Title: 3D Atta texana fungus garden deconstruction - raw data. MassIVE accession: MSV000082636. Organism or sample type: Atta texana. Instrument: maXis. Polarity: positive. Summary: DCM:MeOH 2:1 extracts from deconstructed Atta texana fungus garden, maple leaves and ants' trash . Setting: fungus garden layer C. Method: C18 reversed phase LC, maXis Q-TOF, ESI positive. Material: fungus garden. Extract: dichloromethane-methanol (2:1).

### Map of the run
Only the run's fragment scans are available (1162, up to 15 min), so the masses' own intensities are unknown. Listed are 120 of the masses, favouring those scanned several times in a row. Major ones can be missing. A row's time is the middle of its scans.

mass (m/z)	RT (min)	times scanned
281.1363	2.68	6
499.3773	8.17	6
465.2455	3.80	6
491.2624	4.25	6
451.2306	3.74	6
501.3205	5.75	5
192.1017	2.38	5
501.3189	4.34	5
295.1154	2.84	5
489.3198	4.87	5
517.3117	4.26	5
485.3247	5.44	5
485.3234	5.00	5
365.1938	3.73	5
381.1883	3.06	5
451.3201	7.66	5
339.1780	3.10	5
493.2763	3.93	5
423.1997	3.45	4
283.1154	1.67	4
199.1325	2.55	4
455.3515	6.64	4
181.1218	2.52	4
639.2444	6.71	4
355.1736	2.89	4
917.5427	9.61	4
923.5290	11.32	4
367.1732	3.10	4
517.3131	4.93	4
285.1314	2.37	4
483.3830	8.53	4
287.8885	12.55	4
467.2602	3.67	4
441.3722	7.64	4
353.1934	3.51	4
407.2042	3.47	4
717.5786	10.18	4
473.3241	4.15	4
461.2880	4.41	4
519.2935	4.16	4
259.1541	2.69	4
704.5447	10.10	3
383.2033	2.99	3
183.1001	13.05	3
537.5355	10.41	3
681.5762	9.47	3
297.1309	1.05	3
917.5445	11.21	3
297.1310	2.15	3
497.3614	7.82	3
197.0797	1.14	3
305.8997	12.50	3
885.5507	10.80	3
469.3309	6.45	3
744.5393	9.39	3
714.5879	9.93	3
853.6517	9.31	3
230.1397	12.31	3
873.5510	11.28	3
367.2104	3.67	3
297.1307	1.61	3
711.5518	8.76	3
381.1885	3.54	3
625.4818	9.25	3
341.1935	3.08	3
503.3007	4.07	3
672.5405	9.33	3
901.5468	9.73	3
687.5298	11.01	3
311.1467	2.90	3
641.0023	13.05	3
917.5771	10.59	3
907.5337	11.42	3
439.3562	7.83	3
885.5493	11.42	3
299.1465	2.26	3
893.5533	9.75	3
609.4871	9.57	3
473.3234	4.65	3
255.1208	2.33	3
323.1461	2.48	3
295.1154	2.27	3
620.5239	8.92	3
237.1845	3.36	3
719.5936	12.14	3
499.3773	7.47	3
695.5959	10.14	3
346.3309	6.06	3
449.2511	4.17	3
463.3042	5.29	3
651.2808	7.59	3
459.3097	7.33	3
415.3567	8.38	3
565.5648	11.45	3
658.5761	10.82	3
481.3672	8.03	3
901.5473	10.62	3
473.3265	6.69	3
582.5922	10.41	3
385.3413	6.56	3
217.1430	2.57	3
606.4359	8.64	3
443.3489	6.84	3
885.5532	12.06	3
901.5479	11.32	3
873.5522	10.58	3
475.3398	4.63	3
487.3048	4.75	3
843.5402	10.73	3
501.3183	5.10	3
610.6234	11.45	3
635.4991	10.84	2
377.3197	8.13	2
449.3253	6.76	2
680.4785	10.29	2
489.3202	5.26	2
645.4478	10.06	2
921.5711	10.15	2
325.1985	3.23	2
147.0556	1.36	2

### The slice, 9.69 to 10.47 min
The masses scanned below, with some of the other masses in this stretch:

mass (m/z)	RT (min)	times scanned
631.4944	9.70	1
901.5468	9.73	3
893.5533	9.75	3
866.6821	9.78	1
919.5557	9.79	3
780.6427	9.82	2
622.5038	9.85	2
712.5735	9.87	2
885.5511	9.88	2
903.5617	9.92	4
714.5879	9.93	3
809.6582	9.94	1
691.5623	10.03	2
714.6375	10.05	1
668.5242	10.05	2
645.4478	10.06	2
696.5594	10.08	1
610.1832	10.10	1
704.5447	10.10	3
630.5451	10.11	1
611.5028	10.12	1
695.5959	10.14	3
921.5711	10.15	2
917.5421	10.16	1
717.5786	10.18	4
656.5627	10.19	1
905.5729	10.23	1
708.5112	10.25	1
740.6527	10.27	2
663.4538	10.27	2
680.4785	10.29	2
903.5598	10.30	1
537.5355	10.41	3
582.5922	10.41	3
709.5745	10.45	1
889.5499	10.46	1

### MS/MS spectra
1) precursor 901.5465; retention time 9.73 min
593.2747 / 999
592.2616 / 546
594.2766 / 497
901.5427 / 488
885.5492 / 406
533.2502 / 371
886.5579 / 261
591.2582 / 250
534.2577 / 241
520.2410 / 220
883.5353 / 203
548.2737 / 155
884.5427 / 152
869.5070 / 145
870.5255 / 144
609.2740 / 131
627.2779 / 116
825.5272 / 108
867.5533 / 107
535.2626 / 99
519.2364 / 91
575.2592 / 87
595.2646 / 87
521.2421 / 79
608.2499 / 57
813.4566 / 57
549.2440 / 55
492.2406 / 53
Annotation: Mass differences fit H2O to 883.5353. Tentative composition C55H73N4O7+. A better scan would help confirm this. Confidence 0.82.

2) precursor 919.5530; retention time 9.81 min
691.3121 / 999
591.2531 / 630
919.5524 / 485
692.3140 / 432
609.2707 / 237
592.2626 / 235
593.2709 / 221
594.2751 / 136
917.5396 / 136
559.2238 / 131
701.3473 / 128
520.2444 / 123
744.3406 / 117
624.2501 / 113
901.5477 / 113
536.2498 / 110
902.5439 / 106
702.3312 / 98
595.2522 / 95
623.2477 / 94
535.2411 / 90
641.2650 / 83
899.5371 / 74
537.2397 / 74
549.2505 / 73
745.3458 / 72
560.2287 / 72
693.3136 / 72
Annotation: Tentative composition C55H75N4O8+. A better scan would help confirm this. Confidence 0.81.

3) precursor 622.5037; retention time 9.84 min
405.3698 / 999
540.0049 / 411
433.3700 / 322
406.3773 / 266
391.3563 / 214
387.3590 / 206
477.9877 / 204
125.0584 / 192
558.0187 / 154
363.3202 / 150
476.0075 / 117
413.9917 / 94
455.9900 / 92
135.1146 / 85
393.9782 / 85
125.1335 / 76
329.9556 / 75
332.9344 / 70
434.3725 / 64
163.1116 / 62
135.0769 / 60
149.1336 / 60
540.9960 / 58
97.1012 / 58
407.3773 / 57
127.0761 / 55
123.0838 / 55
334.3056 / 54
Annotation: Tentative composition C37H68NO6+. A better scan would help confirm this.

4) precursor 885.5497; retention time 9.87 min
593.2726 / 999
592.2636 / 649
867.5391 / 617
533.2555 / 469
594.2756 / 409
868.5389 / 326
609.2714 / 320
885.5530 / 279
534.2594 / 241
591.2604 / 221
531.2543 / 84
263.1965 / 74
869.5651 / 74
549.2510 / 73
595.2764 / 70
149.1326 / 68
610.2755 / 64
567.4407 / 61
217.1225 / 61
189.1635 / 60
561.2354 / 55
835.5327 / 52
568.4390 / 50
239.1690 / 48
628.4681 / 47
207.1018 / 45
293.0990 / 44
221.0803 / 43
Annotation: Mass differences fit H2O to 867.5391. Tentative composition C55H73N4O6+. A better scan would help confirm this. Confidence 0.82.

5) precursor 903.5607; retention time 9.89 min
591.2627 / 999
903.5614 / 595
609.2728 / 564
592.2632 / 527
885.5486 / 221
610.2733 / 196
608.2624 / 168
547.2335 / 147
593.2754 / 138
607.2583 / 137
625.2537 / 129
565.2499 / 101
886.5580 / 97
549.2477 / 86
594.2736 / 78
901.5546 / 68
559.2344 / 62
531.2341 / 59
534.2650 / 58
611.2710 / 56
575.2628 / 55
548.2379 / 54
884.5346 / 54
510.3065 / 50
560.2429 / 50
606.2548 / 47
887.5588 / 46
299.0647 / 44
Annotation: Mass differences fit H2O to 885.5486. Peaks explained: 885.5486 C55H73N4O6+, 609.2728 C35H37N4O6+, 608.2624 C37H38NO7+, 591.2627 C35H35N4O5+. Ion C55H75N4O7+, likely [M+H]+ of C55H74N4O7; structure open. Confidence 0.83.

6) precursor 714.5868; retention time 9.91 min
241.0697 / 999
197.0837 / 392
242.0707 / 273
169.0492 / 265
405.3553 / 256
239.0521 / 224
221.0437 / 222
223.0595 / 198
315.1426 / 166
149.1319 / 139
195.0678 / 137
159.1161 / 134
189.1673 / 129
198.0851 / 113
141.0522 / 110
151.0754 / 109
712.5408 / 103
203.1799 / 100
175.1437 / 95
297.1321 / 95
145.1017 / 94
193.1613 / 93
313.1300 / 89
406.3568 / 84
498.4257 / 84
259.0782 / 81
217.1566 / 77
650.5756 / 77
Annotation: Fragments: 241.0697 C11H13O6+, 169.0492 C8H9O4+. Tentative composition C41H80NO8+. Confidence 0.60.

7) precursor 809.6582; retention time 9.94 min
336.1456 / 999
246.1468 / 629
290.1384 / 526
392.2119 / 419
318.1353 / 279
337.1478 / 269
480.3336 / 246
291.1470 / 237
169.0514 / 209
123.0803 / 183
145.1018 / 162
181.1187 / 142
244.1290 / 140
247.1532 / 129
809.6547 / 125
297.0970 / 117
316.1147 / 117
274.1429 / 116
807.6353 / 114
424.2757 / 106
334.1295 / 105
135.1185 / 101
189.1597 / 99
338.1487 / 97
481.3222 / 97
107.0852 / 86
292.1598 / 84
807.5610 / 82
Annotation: By mass alone: 123.0803 C8H11O+, 107.0852 C8H11+.

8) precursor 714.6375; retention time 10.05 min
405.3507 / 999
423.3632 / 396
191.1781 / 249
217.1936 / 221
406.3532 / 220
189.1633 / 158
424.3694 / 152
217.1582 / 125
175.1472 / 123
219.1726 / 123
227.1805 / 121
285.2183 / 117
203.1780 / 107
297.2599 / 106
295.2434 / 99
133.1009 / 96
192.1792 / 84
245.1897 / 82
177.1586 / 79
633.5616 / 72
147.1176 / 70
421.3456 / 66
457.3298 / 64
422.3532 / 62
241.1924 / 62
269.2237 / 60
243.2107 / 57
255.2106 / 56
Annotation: Assigned product ions: 217.1582 C15H21O+, 189.1633 C14H21+. Ion C46H84NO4+, likely [M+NH4]+ of C46H80O4; structure open. Much of the strong signal is not assigned to this ion.

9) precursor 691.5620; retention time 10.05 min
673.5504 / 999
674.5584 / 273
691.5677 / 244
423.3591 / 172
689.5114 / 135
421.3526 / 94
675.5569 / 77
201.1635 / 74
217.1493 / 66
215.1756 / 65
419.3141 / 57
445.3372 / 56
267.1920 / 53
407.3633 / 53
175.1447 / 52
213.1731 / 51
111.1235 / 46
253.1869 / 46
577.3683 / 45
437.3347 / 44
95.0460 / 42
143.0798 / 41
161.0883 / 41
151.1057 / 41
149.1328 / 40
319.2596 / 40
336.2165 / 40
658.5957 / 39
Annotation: Mass differences fit H2O to 673.5504. Tentative formulas, best first: C41H75N2O6+ 0.48.

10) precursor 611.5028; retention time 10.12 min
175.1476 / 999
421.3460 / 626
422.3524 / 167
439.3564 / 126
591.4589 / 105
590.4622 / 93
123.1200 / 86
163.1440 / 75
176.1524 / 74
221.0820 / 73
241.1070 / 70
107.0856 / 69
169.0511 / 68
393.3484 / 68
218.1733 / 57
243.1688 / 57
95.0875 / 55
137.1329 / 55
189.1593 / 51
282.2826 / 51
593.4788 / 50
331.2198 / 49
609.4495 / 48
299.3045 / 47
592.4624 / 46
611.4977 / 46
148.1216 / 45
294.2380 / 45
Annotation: Peaks explained: 439.3564 C30H47O2+, 421.3460 C30H45O+, 175.1476 C13H19+. Composition C40H67O4+; not identified further. Confidence 0.97. Class: Prenol lipids.

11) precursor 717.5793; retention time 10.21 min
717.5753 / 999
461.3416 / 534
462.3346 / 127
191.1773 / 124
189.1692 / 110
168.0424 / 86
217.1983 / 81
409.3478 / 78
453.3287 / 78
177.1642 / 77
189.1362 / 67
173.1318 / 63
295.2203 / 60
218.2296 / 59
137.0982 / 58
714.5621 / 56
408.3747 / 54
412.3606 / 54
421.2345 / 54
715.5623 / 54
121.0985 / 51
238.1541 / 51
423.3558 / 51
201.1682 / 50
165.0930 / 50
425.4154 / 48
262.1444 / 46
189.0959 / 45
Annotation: Tentative composition C46H78NaO4+. Another ion of the same compound would help confirm this.

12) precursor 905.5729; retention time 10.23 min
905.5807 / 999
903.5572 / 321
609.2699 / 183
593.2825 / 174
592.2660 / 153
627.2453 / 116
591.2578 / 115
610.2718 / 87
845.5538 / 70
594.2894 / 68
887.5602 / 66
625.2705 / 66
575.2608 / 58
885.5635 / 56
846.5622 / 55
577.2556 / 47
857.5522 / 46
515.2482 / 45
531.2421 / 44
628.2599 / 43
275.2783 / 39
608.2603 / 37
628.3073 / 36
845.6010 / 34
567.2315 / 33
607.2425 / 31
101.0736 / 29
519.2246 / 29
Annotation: Mass differences fit H2O to 887.5602, C2H4O2 to 845.5538.

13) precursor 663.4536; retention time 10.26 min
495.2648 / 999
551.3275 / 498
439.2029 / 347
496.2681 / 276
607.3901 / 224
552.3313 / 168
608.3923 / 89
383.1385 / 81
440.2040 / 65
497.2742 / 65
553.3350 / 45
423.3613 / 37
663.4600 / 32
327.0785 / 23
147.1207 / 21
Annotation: Losses: C4H8 (butene) to 607.3901. [M+H]+ of Tris(2,4-di-tert-butylphenyl)phosphate (C42H63O4P); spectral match. CC(C)(C)c1ccc(OP(=O)(Oc2ccc(C(C)(C)C)cc2C(C)(C)C)Oc2ccc(C(C)(C)C)cc2C(C)(C)C)c(C(C)(C)C)c1

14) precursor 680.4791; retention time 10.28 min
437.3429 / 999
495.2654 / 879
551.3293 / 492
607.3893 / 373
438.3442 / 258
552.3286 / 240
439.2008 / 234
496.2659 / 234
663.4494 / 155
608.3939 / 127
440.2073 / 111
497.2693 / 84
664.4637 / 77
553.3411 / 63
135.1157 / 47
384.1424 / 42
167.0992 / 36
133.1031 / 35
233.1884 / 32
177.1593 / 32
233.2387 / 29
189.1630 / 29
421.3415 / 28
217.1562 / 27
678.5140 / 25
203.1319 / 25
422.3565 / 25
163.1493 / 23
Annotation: Appears at about the same time as scan 13, and together they fit one molecule, C42H63O4P, as [M+H]+ there and [M+NH4]+ here. So this ion is probably C42H67NO4P+.

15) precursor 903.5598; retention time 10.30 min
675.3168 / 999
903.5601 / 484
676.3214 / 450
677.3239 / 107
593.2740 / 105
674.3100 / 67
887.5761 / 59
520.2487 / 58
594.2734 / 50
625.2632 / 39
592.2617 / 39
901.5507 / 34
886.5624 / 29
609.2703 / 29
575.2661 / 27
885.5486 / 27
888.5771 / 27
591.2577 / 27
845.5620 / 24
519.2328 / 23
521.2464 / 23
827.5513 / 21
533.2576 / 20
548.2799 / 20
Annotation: Tentative composition C55H75N4O7+. A better scan would help confirm this. Confidence 0.74.

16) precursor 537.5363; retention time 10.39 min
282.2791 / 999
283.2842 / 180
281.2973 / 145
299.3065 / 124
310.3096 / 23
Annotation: Assigned product ions: 299.3065 C18H39N2O+, 282.2791 C18H36NO+. [M+H]+ of C34H68N2O2; a weak lead is N-[2-(hexadecanoylamino)ethyl]hexadecanamide, CCCCCCCCCCCCCCCC(=O)NCCNC(=O)CCCCCCCCCCCCCCC or something close to it. Confidence 0.68. Class: Fatty Acyls.

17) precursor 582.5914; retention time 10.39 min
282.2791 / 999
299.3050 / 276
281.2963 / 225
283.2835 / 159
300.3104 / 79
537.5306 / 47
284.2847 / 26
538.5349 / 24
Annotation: Fragments: 299.3050 C18H39N2O+, 282.2791 C18H36NO+, 281.2963 C18H37N2+. [M+NH4]+ of C36H72N2O2; probably N-[2-(hexadecanoylamino)ethyl]octadecanamide, CCCCCCCCCCCCCCCCCC(=O)NCCNC(=O)CCCCCCCCCCCCCCC or a near isomer. Confidence 0.71.

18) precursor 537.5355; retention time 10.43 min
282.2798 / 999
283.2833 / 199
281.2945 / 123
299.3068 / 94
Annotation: Assigned ions: 299.3068 C18H39N2O+, 282.2798 C18H36NO+, 281.2945 C18H37N2+. [M+H]+ of C34H68N2O2; a weak lead is N-[2-(hexadecanoylamino)ethyl]hexadecanamide, CCCCCCCCCCCCCCCC(=O)NCCNC(=O)CCCCCCCCCCCCCCC or something close to it. Confidence 0.68. Class: Fatty Acyls.

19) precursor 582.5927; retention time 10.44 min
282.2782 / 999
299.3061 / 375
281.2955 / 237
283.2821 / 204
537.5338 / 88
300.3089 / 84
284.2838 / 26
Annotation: Fragments: 537.5338 C34H69N2O2+, 299.3061 C18H39N2O+, 282.2782 C18H36NO+, 281.2955 C18H37N2+. [M+NH4]+ of C36H72N2O2; probably N-[2-(hexadecanoylamino)ethyl]octadecanamide, CCCCCCCCCCCCCCCCCC(=O)NCCNC(=O)CCCCCCCCCCCCCCC or a near isomer. Confidence 0.71.

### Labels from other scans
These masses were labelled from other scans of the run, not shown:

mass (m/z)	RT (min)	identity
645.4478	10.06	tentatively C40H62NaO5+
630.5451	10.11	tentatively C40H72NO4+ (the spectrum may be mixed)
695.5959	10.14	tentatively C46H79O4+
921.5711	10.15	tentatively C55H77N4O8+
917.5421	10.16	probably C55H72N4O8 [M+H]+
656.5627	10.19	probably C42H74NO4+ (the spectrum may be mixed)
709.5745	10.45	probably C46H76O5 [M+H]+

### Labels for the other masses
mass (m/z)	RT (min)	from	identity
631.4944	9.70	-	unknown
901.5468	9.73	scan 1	tentatively C55H73N4O7+
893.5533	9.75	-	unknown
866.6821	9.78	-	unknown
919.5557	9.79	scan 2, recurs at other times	tentatively C55H75N4O8+ (perhaps background, or a peak's tail)
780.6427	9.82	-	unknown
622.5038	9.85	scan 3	tentatively C37H68NO6+
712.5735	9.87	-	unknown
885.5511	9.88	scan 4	tentatively C55H73N4O6+
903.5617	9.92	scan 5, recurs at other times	probably C55H74N4O7 [M+H]+ (perhaps background, or a peak's tail)
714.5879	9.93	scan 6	tentatively C41H80NO8+
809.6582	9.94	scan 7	unknown
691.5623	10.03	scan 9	unknown
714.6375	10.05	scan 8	probably C46H80O4 [M+NH4]+ (the spectrum may be mixed)
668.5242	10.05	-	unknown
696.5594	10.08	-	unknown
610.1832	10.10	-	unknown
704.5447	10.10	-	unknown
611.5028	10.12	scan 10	C40H67O4+
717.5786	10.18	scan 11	tentatively C46H78NaO4+
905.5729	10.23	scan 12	unknown
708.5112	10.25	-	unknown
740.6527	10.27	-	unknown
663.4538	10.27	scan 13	putatively Tris(2,4-di-tert-butylphenyl)phosphate, C42H63O4P [M+H]+, usually a lab contaminant
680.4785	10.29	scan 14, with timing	probably [M+NH4]+ of the molecule that gives 663.4538 (putatively Tris(2,4-di-tert-butylphenyl)phosphate), usually a lab contaminant
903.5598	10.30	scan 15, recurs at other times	tentatively C55H75N4O7+ (perhaps background, or a peak's tail)
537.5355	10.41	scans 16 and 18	tentatively N-[2-(hexadecanoylamino)ethyl]hexadecanamide or an isomer, C34H68N2O2 [M+H]+, usually a lab contaminant
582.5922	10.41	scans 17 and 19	likely N-[2-(hexadecanoylamino)ethyl]octadecanamide or an isomer, C36H72N2O2 [M+NH4]+, usually a lab contaminant
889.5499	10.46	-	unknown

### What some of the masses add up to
- At 10.27 min, 2 masses probably come from one molecule, putatively Tris(2,4-di-tert-butylphenyl)phosphate (C42H63O4P), usually a lab contaminant: 663.4538 [M+H]+ and 680.4785 [M+NH4]+.